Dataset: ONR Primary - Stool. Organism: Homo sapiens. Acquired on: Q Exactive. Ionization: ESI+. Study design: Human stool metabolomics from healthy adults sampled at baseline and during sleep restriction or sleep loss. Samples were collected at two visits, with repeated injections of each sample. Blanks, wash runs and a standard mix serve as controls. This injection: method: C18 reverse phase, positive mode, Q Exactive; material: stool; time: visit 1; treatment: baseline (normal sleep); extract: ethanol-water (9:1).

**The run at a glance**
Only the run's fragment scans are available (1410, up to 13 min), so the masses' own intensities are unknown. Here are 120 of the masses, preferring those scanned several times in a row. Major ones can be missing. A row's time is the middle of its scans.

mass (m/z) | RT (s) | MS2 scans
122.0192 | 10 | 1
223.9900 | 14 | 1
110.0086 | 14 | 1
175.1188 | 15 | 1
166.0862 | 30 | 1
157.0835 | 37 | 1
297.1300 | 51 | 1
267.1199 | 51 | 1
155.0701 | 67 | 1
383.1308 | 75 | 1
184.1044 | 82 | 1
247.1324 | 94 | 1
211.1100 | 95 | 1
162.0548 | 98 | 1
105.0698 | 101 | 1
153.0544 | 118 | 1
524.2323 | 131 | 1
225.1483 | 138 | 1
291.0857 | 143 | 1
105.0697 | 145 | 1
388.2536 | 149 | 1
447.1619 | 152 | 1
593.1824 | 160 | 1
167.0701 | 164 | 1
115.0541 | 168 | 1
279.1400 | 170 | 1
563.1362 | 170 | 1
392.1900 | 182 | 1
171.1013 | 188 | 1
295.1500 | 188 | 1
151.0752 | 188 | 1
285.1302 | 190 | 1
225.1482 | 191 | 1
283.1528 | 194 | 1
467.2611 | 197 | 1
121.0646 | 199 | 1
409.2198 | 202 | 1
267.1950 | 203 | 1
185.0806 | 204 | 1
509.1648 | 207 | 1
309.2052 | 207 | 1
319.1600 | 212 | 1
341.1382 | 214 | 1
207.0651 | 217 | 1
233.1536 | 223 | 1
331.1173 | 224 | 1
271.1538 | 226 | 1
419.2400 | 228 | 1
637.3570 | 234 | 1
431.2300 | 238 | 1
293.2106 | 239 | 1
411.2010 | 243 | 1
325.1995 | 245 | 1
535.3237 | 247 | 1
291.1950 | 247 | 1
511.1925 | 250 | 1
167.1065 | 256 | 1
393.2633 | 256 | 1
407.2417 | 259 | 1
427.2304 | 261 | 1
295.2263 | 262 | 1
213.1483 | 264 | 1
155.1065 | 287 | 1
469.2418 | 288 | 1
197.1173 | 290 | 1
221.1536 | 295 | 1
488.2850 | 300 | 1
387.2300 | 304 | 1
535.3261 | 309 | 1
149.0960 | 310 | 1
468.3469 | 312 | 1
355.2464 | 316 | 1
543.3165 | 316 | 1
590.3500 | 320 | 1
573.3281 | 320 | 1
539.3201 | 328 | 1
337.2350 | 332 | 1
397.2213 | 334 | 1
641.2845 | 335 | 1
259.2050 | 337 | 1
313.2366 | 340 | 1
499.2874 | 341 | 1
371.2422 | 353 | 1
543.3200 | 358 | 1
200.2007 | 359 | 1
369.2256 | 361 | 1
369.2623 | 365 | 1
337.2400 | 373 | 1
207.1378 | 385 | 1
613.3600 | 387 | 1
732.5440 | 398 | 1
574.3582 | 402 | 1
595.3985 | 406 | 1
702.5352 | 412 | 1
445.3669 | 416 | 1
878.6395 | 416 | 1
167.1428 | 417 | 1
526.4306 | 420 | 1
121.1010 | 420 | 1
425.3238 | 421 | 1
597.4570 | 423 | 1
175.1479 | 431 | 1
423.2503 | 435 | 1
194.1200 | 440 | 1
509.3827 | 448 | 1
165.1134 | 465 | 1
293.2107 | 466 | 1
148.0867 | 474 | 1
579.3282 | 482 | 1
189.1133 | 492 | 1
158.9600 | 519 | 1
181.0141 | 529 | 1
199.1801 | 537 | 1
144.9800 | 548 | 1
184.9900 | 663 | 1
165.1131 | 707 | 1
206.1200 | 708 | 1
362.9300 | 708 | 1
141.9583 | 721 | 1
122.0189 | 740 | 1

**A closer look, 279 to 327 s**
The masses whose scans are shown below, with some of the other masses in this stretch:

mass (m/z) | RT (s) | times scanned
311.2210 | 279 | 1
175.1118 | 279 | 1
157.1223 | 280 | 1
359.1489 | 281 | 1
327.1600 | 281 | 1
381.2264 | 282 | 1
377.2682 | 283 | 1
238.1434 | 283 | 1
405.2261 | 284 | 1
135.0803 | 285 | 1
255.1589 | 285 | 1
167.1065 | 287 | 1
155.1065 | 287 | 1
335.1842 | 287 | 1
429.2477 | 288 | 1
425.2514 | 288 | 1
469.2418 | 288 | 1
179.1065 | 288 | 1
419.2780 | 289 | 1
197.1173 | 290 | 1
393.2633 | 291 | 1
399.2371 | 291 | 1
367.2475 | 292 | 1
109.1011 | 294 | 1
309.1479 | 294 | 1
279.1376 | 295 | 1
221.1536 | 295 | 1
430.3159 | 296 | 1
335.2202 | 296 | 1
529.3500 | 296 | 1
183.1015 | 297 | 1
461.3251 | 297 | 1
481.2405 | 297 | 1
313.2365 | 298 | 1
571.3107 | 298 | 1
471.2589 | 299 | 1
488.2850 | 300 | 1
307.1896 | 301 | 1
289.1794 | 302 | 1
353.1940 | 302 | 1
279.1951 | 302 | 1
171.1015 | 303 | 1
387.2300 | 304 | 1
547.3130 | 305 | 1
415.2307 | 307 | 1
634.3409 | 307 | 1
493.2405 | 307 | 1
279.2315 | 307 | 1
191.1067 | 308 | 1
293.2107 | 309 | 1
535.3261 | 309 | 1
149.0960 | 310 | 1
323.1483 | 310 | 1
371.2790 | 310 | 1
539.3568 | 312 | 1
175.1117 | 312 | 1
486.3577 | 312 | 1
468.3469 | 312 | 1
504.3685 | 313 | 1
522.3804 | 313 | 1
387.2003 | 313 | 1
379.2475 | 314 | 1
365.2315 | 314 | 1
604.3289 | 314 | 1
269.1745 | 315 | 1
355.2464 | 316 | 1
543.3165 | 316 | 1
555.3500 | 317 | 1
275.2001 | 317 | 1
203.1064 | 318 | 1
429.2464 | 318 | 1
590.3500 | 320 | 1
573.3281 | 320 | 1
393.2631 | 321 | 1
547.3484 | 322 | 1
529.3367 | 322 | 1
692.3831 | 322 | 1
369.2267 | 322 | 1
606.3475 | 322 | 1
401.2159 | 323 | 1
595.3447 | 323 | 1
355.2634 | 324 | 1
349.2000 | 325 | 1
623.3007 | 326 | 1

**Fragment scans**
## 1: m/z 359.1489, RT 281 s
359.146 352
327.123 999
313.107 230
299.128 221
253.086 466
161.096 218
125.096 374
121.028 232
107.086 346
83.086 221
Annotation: Best ion formula, uncertain: C20H23O6+. (p = 0.88).
Peaks:
  83.086: C6H11+
  107.086: C8H11+
  121.028: C7H5O2+
  125.096: C8H13O+
  161.096: C11H13O+
  253.086: C16H13O3+
  299.128: C18H19O4+ loss of C2H4O2
  313.107: C18H17O5+ loss of C2H6O
  327.123: C19H19O5+ loss of CH4O
  359.146: C20H23O6+ precursor
Possible structures for C20H22O6 [M+H]+ (probability):
  pinoresinol, COc1cc(C2OCC3C(c4ccc(O)c(OC)c4)OCC23)ccc1O (8%)
  Columbin, CC12CC(c3ccoc3)OC(=O)C1CCC1(C)C2C2C=CC1(O)C(=O)O2 (5%)
  something else (87%)

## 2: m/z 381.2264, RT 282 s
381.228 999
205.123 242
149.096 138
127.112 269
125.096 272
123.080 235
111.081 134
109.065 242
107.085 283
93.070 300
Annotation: Best ion formula, uncertain: C21H33O6+. (p = 0.64).
Peaks:
  93.070: C7H9+
  107.085: C8H11+
  109.065: C7H9O+
  111.081: C7H11O+
  123.080: C8H11O+
  125.096: C8H13O+
  127.112: C8H15O+
  149.096: C10H13O+
  205.123: C13H17O2+
  381.228: C21H33O6+ precursor

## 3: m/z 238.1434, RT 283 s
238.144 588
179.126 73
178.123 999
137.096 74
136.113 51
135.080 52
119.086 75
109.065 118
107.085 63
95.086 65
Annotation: C13H20NO3+; most likely C13H19NO3 as [M+H]+. No structure assigned. (p = 0.73).
Peaks:
  95.086: C7H11+
  107.085: C8H11+
  109.065: C7H9O+
  119.086: C9H11+
  135.080: C9H11O+
  136.113: C9H14N+
  137.096: C9H13O+
  178.123: C11H16NO+ loss of C2H4O2
  238.144: C13H20NO3+ precursor

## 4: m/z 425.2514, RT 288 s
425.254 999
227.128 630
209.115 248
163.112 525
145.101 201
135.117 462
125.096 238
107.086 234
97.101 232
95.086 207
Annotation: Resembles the [M+H-H2O]+ spectrum of 2-[5-[2-[2-[5-(2-oxopropyl)oxolan-2-yl]propanoyloxy]butyl]oxolan-2-yl]propanoic acid (CCC(CC1CCC(C(C)C(=O)O)O1)OC(=O)C(C)C1CCC(CC(C)=O)O1, m/z 381.2272); the precursor differs by +C2H4O. 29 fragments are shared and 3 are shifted. Ion formula C23H37O7+. The formula is firmer than the structure.
Peaks:
  95.086: C7H11+
  97.101: C7H13+
  107.086: C8H11+
  125.096: C8H13O+
  135.117: C10H15+
  145.101: C11H13+
  163.112: C11H15O+
  227.128: C12H19O4+
  425.254: C23H37O7+ precursor

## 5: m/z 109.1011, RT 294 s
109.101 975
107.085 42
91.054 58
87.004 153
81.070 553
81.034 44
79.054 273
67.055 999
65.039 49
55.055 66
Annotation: The ion is C8H13+. (p = 1.00).
Peaks:
  55.055: C4H7+ loss of C4H6
  65.039: C5H5+ loss of C3H8
  67.055: C5H7+ loss of C3H6
  79.054: C6H7+ loss of C2H6
  81.070: C6H9+ loss of C2H4
  109.101: C8H13+ precursor

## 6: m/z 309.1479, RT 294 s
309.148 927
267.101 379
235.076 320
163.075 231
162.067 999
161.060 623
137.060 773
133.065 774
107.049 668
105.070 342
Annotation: The ion is C20H21O3+. (p = 0.98).
Peaks:
  105.070: C8H9+
  107.049: C7H7O+
  133.065: C9H9O+
  137.060: C8H9O2+
  161.060: C10H9O2+
  162.067: C10H10O2+•
  163.075: C10H11O2+
  235.076: C16H11O2+ loss of C4H10O
  267.101: C17H15O3+ loss of C3H6
  309.148: C20H21O3+ precursor

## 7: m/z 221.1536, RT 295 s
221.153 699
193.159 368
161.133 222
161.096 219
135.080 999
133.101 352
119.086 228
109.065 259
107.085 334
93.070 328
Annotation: The ion is C14H21O2+. (p = 1.00).
Peaks:
  93.070: C7H9+
  107.085: C8H11+
  109.065: C7H9O+
  119.086: C9H11+
  133.101: C10H13+ loss of C4H8O2
  135.080: C9H11O+ loss of C5H10O
  161.096: C11H13O+ loss of C3H8O
  161.133: C12H17+ loss of C2H4O2
  193.159: C13H21O+ loss of CO
  221.153: C14H21O2+ precursor

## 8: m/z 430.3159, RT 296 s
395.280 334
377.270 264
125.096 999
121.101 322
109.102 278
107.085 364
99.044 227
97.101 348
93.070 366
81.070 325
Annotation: C23H44NO6+; most likely C23H40O6 as [M+NH4]+. No structure assigned. (p = 0.95).
Peaks:
  81.070: C6H9+
  93.070: C7H9+
  97.101: C7H13+
  99.044: C5H7O2+
  107.085: C8H11+
  109.102: C8H13+
  121.101: C9H13+
  125.096: C8H13O+
  377.270: C23H37O4+ loss of 2 H2O + NH3
  395.280: C23H39O5+ loss of H2O + NH3

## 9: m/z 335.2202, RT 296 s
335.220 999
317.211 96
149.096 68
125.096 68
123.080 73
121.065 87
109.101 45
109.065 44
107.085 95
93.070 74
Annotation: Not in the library, but it fragments like FA 18:4;O offset by +42.0106 = +C2H2O. 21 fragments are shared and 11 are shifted. That gives C20H30O4 ([M+H]+). Treat the relationship as a lead only.
Peaks:
  93.070: C7H9+
  107.085: C8H11+
  109.065: C7H9O+
  109.101: C8H13+
  121.065: C8H9O+
  123.080: C8H11O+
  125.096: C8H13O+
  149.096: C10H13O+
  317.211: C20H29O3+ loss of H2O
  335.220: C20H31O4+ precursor

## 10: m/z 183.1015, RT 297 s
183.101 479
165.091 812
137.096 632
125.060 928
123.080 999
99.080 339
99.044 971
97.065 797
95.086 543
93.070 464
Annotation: The ion is C10H15O3+. (p = 1.00).
Peaks:
  93.070: C7H9+ loss of C3H6O3
  95.086: C7H11+ loss of C3H4O3
  97.065: C6H9O+ loss of C4H6O2
  99.044: C5H7O2+ loss of C5H8O
  99.080: C6H11O+ loss of C4H4O2
  123.080: C8H11O+ loss of C2H4O2
  125.060: C7H9O2+ loss of C3H6O
  137.096: C9H13O+ loss of CH2O2
  165.091: C10H13O2+ loss of H2O
  183.101: C10H15O3+ precursor

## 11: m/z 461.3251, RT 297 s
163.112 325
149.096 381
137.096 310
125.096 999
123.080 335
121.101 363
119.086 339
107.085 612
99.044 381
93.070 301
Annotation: The ion is C28H45O5+. (p = 0.93).
Peaks:
  93.070: C7H9+
  99.044: C5H7O2+
  107.085: C8H11+
  119.086: C9H11+
  121.101: C9H13+
  123.080: C8H11O+
  125.096: C8H13O+
  137.096: C9H13O+
  149.096: C10H13O+
  163.112: C11H15O+

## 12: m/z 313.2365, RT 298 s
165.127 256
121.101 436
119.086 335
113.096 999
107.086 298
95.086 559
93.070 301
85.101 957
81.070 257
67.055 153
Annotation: The ion is C18H33O4+. (p = 0.99).
Peaks:
  67.055: C5H7+
  81.070: C6H9+
  85.101: C6H13+
  93.070: C7H9+
  95.086: C7H11+
  107.086: C8H11+
  113.096: C7H13O+
  119.086: C9H11+
  121.101: C9H13+
  165.127: C11H17O+

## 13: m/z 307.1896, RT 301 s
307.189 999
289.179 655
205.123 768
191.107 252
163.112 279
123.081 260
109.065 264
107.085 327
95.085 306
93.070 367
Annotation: Tentatively the lipid FA 18:5;O2 (C18H26O4, [M+H]+). (p = 0.65).
Peaks:
  93.070: C7H9+
  95.085: C7H11+
  107.085: C8H11+
  109.065: C7H9O+
  123.081: C8H11O+
  163.112: C11H15O+
  191.107: C12H15O2+
  205.123: C13H17O2+
  307.189: C18H27O4+ precursor

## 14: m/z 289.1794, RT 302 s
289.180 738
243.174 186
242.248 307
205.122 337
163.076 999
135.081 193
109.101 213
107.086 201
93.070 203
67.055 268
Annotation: Appears at about the same time as scan 13, and the two masses fit one molecule, C18H26O4, as [M+H]+ there and [M+H-H2O]+ here. The ion is then C18H25O3+.
Peaks:
  67.055: C5H7+
  93.070: C7H9+
  107.086: C8H11+
  109.101: C8H13+
  135.081: C9H11O+
  163.076: C10H11O2+
  205.122: C13H17O2+ loss of C5H8O
  243.174: C17H23O+ loss of CH2O2
  289.180: C18H25O3+ precursor

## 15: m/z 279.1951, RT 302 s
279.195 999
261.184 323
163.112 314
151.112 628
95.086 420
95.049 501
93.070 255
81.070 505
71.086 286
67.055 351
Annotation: The ion is C17H27O3+. (p = 0.99).
Peaks:
  67.055: C5H7+
  71.086: C5H11+
  81.070: C6H9+
  93.070: C7H9+
  95.049: C6H7O+
  95.086: C7H11+
  151.112: C10H15O+
  163.112: C11H15O+
  261.184: C17H25O2+ loss of H2O
  279.195: C17H27O3+ precursor

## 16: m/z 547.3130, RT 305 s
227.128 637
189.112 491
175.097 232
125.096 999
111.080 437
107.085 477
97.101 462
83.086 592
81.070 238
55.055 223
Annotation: C27H47O11+ fits the precursor's mass; [M+H]+ of C27H46O11. Structure not assigned.
Peaks:
  55.055: C4H7+
  81.070: C6H9+
  83.086: C6H11+
  97.101: C7H13+
  107.085: C8H11+
  111.080: C7H11O+
  125.096: C8H13O+
  175.097: C8H15O4+
  189.112: C9H17O4+
  227.128: C12H19O4+

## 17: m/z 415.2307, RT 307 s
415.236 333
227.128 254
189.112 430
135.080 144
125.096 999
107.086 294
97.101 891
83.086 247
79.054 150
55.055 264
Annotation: The ion is C21H35O8+. (p = 0.94).
Peaks:
  55.055: C4H7+
  79.054: C6H7+
  83.086: C6H11+
  97.101: C7H13+
  107.086: C8H11+
  125.096: C8H13O+
  135.080: C9H11O+
  189.112: C9H17O4+
  227.128: C12H19O4+
  415.236: C21H35O8+ precursor

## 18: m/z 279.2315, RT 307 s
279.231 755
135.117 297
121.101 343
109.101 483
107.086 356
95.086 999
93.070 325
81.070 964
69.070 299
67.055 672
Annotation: The ion is C18H31O2+. (p = 1.00).
Peaks:
  67.055: C5H7+
  69.070: C5H9+
  81.070: C6H9+
  93.070: C7H9+
  95.086: C7H11+
  107.086: C8H11+
  109.101: C8H13+
  121.101: C9H13+
  135.117: C10H15+
  279.231: C18H31O2+ precursor

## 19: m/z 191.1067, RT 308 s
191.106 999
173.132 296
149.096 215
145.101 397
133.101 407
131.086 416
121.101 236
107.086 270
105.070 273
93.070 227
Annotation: The ion is C12H15O2+. (p = 1.00).
Peaks:
  93.070: C7H9+ loss of C5H6O2
  105.070: C8H9+ loss of C4H6O2
  107.086: C8H11+ loss of C4H4O2
  121.101: C9H13+ loss of C3H2O2
  131.086: C10H11+ loss of C2H4O2
  133.101: C10H13+ loss of C2H2O2
  145.101: C11H13+ loss of CH2O2
  149.096: C10H13O+ loss of C2H2O
  191.106: C12H15O2+ precursor

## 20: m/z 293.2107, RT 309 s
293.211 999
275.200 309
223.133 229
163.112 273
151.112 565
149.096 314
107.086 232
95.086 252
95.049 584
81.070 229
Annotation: The ion is C18H29O3+. (p = 1.00).
Peaks:
  81.070: C6H9+
  95.049: C6H7O+
  95.086: C7H11+
  107.086: C8H11+
  149.096: C10H13O+
  151.112: C10H15O+
  163.112: C11H15O+
  223.133: C13H19O3+ loss of C5H10
  275.200: C18H27O2+ loss of H2O
  293.211: C18H29O3+ precursor

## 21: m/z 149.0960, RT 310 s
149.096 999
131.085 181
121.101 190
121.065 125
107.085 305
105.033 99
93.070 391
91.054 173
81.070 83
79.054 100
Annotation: The ion is C10H13O+. (p = 1.00).
Peaks:
  79.054: C6H7+ loss of C4H6O
  81.070: C6H9+ loss of C4H4O
  91.054: C7H7+ loss of C3H6O
  93.070: C7H9+ loss of C3H4O
  105.033: C7H5O+ loss of C3H8
  107.085: C8H11+ loss of C2H2O
  121.065: C8H9O+ loss of C2H4
  121.101: C9H13+ loss of CO
  131.085: C10H11+ loss of H2O
  149.096: C10H13O+ precursor

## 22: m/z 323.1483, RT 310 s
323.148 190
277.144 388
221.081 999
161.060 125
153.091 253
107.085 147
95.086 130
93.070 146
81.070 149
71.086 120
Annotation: C17H23O6+; most likely C17H22O6 as [M+H]+. No structure assigned. (p = 0.74).
Peaks:
  71.086: C5H11+
  81.070: C6H9+
  93.070: C7H9+
  95.086: C7H11+
  107.085: C8H11+
  153.091: C9H13O2+
  161.060: C10H9O2+
  221.081: C12H13O4+
  277.144: C16H21O4+ loss of CH2O2
  323.148: C17H23O6+ precursor

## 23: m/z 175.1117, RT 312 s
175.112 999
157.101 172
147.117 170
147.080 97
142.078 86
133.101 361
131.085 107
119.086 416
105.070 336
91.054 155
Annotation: The ion is C12H15O+. (p = 1.00).
Peaks:
  91.054: C7H7+ loss of C5H8O
  105.070: C8H9+ loss of C4H6O
  119.086: C9H11+ loss of C3H4O
  131.085: C10H11+ loss of C2H4O
  133.101: C10H13+ loss of C2H2O
  142.078: C11H10+•
  147.080: C10H11O+ loss of C2H4
  147.117: C11H15+ loss of CO
  157.101: C12H13+ loss of H2O
  175.112: C12H15O+ precursor

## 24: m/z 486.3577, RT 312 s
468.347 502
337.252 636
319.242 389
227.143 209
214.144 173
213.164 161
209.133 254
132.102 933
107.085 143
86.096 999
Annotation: [M+H-2H2O]+ of C30H51NO6; probably Leucocholic acid, CC(C)CC(NC(=O)CCC(C)C1CCC2C3C(O)CC4CC(O)CCC4(C)C3CC(O)C12C)C(=O)O or a near isomer. (p = 0.85).
Peaks:
  86.096: C5H12N+
  107.085: C8H11+
  132.102: C6H14NO2+
  209.133: C16H17+
  213.164: C16H21+
  214.144: C11H20NO3+
  227.143: C16H19O+
  337.252: C24H33O+
  468.347: C30H46NO3+ loss of H2O
Possible structures for C30H51NO6 [M+H-2H2O]+ (probability):
  Leucocholic acid, CC(C)CC(NC(=O)CCC(C)C1CCC2C3C(O)CC4CC(O)CCC4(C)C3CC(O)C12C)C(=O)O (47%)
  Ile-CA, CCC(C)C(NC(=O)CCC(C)C1CCC2C3C(O)CC4CC(O)CCC4(C)C3CC(O)C12C)C(=O)O (21%)
  something else (32%)

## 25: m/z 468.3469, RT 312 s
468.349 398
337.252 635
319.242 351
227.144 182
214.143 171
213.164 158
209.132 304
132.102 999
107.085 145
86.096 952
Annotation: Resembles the [M+H-2H2O]+ spectrum of Ile-DCA (CCC(C)C(NC(=O)CCC(C)C1CCC2C3CCC4CC(O)CCC4(C)C3CC(O)C12C)C(=O)O, m/z 470.3629); the precursor differs by -H2. (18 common, 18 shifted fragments) That gives C30H46NO3+. The scaffold is a hypothesis.
Peaks:
  86.096: C5H12N+
  107.085: C8H11+
  132.102: C6H14NO2+
  209.132: C16H17+
  213.164: C16H21+
  214.143: C11H20NO3+
  227.144: C16H19O+
  319.242: C24H31+
  337.252: C24H33O+
  468.349: C30H46NO3+ precursor

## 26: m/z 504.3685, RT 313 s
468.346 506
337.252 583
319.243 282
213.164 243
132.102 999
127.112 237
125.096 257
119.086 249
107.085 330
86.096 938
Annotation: Appears at about the same time as scan 24, and together they fit one molecule, C30H51NO6, as [M+H-2H2O]+ there and [M+H-H2O]+ here. The ion is then C30H50NO5+.
Peaks:
  86.096: C5H12N+
  107.085: C8H11+
  119.086: C9H11+
  125.096: C8H13O+
  127.112: C8H15O+
  132.102: C6H14NO2+
  213.164: C16H21+
  468.346: C30H46NO3+ loss of 2 H2O
Possible structures (probability):
  CC(C)CC(NC(=O)CCC(C)C1CCC2C3C=CC4CC(O)CCC4(C)C3CC(O)C12C)C(=O)O as [M+H]+ (in silico) (5%)
  Leucocholic acid, CC(C)CC(NC(=O)CCC(C)C1CCC2C3C(O)CC4CC(O)CCC4(C)C3CC(O)C12C)C(=O)O as [M+H-H2O]+ (4%)
  Ile-CA, CCC(C)C(NC(=O)CCC(C)C1CCC2C3C(O)CC4CC(O)CCC4(C)C3CC(O)C12C)C(=O)O as [M+H-H2O]+ (3%)
  something else (88%)

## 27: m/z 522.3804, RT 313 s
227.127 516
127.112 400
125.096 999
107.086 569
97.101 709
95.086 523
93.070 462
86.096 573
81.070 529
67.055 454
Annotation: Best ion formula, uncertain: C30H52NO6+. Another ion of the same compound would help confirm this. (p = 0.70).
Peaks:
  67.055: C5H7+
  81.070: C6H9+
  86.096: C5H12N+
  93.070: C7H9+
  95.086: C7H11+
  97.101: C7H13+
  107.086: C8H11+
  125.096: C8H13O+
  127.112: C8H15O+
  227.127: C12H19O4+

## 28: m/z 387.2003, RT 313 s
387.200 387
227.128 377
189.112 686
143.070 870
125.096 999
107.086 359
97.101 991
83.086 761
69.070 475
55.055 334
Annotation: The ion is C19H31O8+. (p = 0.96).
Peaks:
  55.055: C4H7+
  69.070: C5H9+
  83.086: C6H11+
  97.101: C7H13+
  107.086: C8H11+
  125.096: C8H13O+
  143.070: C7H11O3+
  189.112: C9H17O4+
  227.128: C12H19O4+
  387.200: C19H31O8+ precursor

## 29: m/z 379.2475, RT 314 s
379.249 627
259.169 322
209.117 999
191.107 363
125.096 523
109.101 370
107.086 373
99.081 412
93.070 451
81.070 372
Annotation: The ion is C22H35O5+. (p = 1.00).
Peaks:
  81.070: C6H9+
  93.070: C7H9+
  99.081: C6H11O+
  107.086: C8H11+
  109.101: C8H13+
  125.096: C8H13O+
  191.107: C12H15O2+
  209.117: C12H17O3+
  259.169: C17H23O2+
  379.249: C22H35O5+ precursor

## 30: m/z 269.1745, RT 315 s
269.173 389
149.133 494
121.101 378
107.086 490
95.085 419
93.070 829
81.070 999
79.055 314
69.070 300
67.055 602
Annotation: The ion is C15H25O4+. (p = 1.00).
Peaks:
  67.055: C5H7+
  69.070: C5H9+
  79.055: C6H7+
  81.070: C6H9+
  93.070: C7H9+
  95.085: C7H11+
  107.086: C8H11+
  121.101: C9H13+
  149.133: C11H17+
  269.173: C15H25O4+ precursor

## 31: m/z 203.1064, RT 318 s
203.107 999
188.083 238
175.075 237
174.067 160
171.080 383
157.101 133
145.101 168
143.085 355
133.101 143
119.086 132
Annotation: The ion is C13H15O2+. (p = 1.00).
Peaks:
  119.086: C9H11+ loss of C4H4O2
  133.101: C10H13+ loss of C3H2O2
  143.085: C11H11+ loss of C2H4O2
  145.101: C11H13+ loss of C2H2O2
  157.101: C12H13+ loss of CH2O2
  171.080: C12H11O+ loss of CH4O
  174.067: C11H10O2+•
  175.075: C11H11O2+ loss of C2H4
  188.083: C12H12O2+•
  203.107: C13H15O2+ precursor

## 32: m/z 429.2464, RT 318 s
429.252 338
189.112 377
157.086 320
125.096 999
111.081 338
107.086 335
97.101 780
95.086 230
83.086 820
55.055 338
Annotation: Best ion formula, uncertain: C22H37O8+. (p = 0.80).
Peaks:
  55.055: C4H7+
  83.086: C6H11+
  95.086: C7H11+
  97.101: C7H13+
  107.086: C8H11+
  111.081: C7H11O+
  125.096: C8H13O+
  157.086: C8H13O3+
  189.112: C9H17O4+
  429.252: C22H37O8+ precursor

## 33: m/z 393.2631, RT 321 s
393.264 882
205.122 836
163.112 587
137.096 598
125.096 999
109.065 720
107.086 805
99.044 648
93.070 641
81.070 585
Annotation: The ion is C23H37O5+. (p = 0.98).
Peaks:
  81.070: C6H9+
  93.070: C7H9+
  99.044: C5H7O2+
  107.086: C8H11+
  109.065: C7H9O+
  125.096: C8H13O+
  137.096: C9H13O+
  163.112: C11H15O+
  205.122: C13H17O2+
  393.264: C23H37O5+ precursor

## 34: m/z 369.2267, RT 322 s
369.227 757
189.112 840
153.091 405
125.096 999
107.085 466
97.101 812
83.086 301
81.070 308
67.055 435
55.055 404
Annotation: The ion is C20H33O6+. (p = 0.98).
Peaks:
  55.055: C4H7+
  67.055: C5H7+
  81.070: C6H9+
  83.086: C6H11+
  97.101: C7H13+
  107.085: C8H11+
  125.096: C8H13O+
  153.091: C9H13O2+
  189.112: C9H17O4+
  369.227: C20H33O6+ precursor

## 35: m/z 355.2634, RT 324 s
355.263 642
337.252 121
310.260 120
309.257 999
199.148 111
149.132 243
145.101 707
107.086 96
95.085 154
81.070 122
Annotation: The ion is C24H35O2+. (p = 1.00).
Peaks:
  81.070: C6H9+
  95.085: C7H11+
  107.086: C8H11+
  145.101: C11H13+
  149.132: C11H17+
  199.148: C15H19+
  309.257: C23H33+ loss of CH2O2
  337.252: C24H33O+ loss of H2O
  355.263: C24H35O2+ precursor

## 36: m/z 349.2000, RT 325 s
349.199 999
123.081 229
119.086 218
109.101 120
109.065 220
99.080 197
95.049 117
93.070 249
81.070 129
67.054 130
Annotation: The ion is C20H29O5+. (p = 0.99).
Peaks:
  67.054: C5H7+
  81.070: C6H9+
  93.070: C7H9+
  95.049: C6H7O+
  99.080: C6H11O+
  109.065: C7H9O+
  109.101: C8H13+
  119.086: C9H11+
  123.081: C8H11O+
  349.199: C20H29O5+ precursor

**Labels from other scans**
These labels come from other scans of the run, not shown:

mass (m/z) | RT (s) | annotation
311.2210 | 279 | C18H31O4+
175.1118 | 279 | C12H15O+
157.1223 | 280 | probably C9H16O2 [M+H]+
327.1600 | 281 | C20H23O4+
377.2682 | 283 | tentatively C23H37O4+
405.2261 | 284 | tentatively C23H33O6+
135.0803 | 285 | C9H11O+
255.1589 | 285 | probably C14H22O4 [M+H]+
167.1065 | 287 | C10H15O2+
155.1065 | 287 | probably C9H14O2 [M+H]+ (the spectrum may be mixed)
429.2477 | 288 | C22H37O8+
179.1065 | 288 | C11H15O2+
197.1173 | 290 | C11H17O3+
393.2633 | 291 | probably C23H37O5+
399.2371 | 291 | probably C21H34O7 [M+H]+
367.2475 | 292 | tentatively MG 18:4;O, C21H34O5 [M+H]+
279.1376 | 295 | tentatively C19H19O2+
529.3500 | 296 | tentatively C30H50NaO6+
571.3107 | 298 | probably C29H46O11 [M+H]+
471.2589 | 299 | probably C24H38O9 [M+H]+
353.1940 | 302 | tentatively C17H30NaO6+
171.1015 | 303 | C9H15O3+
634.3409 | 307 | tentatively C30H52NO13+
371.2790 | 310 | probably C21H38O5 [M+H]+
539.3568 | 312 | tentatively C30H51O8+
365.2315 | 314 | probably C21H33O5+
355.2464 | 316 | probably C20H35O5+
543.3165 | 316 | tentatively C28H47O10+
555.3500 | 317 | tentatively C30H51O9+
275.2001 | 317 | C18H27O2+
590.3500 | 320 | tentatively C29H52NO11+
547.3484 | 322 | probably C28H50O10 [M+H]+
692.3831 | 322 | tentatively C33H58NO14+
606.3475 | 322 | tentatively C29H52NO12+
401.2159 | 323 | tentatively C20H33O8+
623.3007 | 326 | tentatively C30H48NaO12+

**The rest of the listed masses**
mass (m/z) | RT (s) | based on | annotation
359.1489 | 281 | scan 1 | tentatively C20H23O6+
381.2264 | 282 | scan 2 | tentatively C21H33O6+
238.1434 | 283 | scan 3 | probably C13H19NO3 [M+H]+
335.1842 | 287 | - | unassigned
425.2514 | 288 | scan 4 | C23H37O7+
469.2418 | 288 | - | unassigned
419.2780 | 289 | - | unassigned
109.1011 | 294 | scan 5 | C8H13+
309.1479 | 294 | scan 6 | C20H21O3+
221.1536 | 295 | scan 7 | C14H21O2+
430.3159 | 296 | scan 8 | probably C23H40O6 [M+NH4]+
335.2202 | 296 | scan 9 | probably C20H30O4 [M+H]+
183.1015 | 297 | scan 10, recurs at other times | C10H15O3+ (perhaps background, or a peak's tail)
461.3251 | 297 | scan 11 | C28H45O5+
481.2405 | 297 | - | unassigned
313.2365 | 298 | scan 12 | C18H33O4+
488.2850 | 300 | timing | probably [M+NH4]+ of the molecule that gives 471.2589 (C24H38O9)
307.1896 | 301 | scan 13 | tentatively FA 18:5;O2, C18H26O4 [M+H]+
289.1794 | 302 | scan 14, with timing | probably [M+H-H2O]+ of the molecule that gives 307.1896 (tentatively FA 18:5;O2)
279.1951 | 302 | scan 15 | C17H27O3+
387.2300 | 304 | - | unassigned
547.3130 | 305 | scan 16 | probably C27H46O11 [M+H]+
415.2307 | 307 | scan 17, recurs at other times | C21H35O8+ (perhaps background, or a peak's tail)
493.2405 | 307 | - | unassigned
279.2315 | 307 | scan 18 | C18H31O2+
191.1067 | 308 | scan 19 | C12H15O2+
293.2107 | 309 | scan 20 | C18H29O3+
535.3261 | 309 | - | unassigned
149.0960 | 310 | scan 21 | C10H13O+
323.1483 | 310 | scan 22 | probably C17H22O6 [M+H]+
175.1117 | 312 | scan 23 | C12H15O+
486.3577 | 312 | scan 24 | likely Leucocholic acid or an isomer, C30H51NO6 [M+H-2H2O]+
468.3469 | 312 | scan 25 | C30H46NO3+
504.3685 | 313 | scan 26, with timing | probably [M+H-H2O]+ of the molecule that gives 486.3577 (likely Leucocholic acid or an isomer)
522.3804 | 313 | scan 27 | tentatively C30H52NO6+
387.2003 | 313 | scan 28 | C19H31O8+
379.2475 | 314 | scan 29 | C22H35O5+
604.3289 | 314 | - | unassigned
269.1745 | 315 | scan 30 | C15H25O4+
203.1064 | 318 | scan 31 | C13H15O2+
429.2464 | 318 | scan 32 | tentatively C22H37O8+
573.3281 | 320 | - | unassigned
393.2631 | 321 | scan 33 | C23H37O5+
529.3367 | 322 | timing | probably [M+H-H2O]+ of the molecule that gives 547.3484 (C28H50O10)
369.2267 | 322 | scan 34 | C20H33O6+
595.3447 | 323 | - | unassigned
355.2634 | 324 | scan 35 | C24H35O2+
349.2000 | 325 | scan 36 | C20H29O5+

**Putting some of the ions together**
- At 299 s, 2 masses probably come from one molecule, C24H38O9: 471.2589 [M+H]+ and 488.2850 [M+NH4]+.
- At 301 s, 2 masses probably come from one molecule, tentatively FA 18:5;O2 (C18H26O4): 307.1896 [M+H]+ and 289.1794 [M+H-H2O]+.
- At 312 s, 2 masses probably come from one molecule, likely Leucocholic acid or an isomer (C30H51NO6): 486.3577 [M+H-2H2O]+ and 504.3685 [M+H-H2O]+.
- At 322 s, 2 masses probably come from one molecule, C28H50O10: 547.3484 [M+H]+ and 529.3367 [M+H-H2O]+.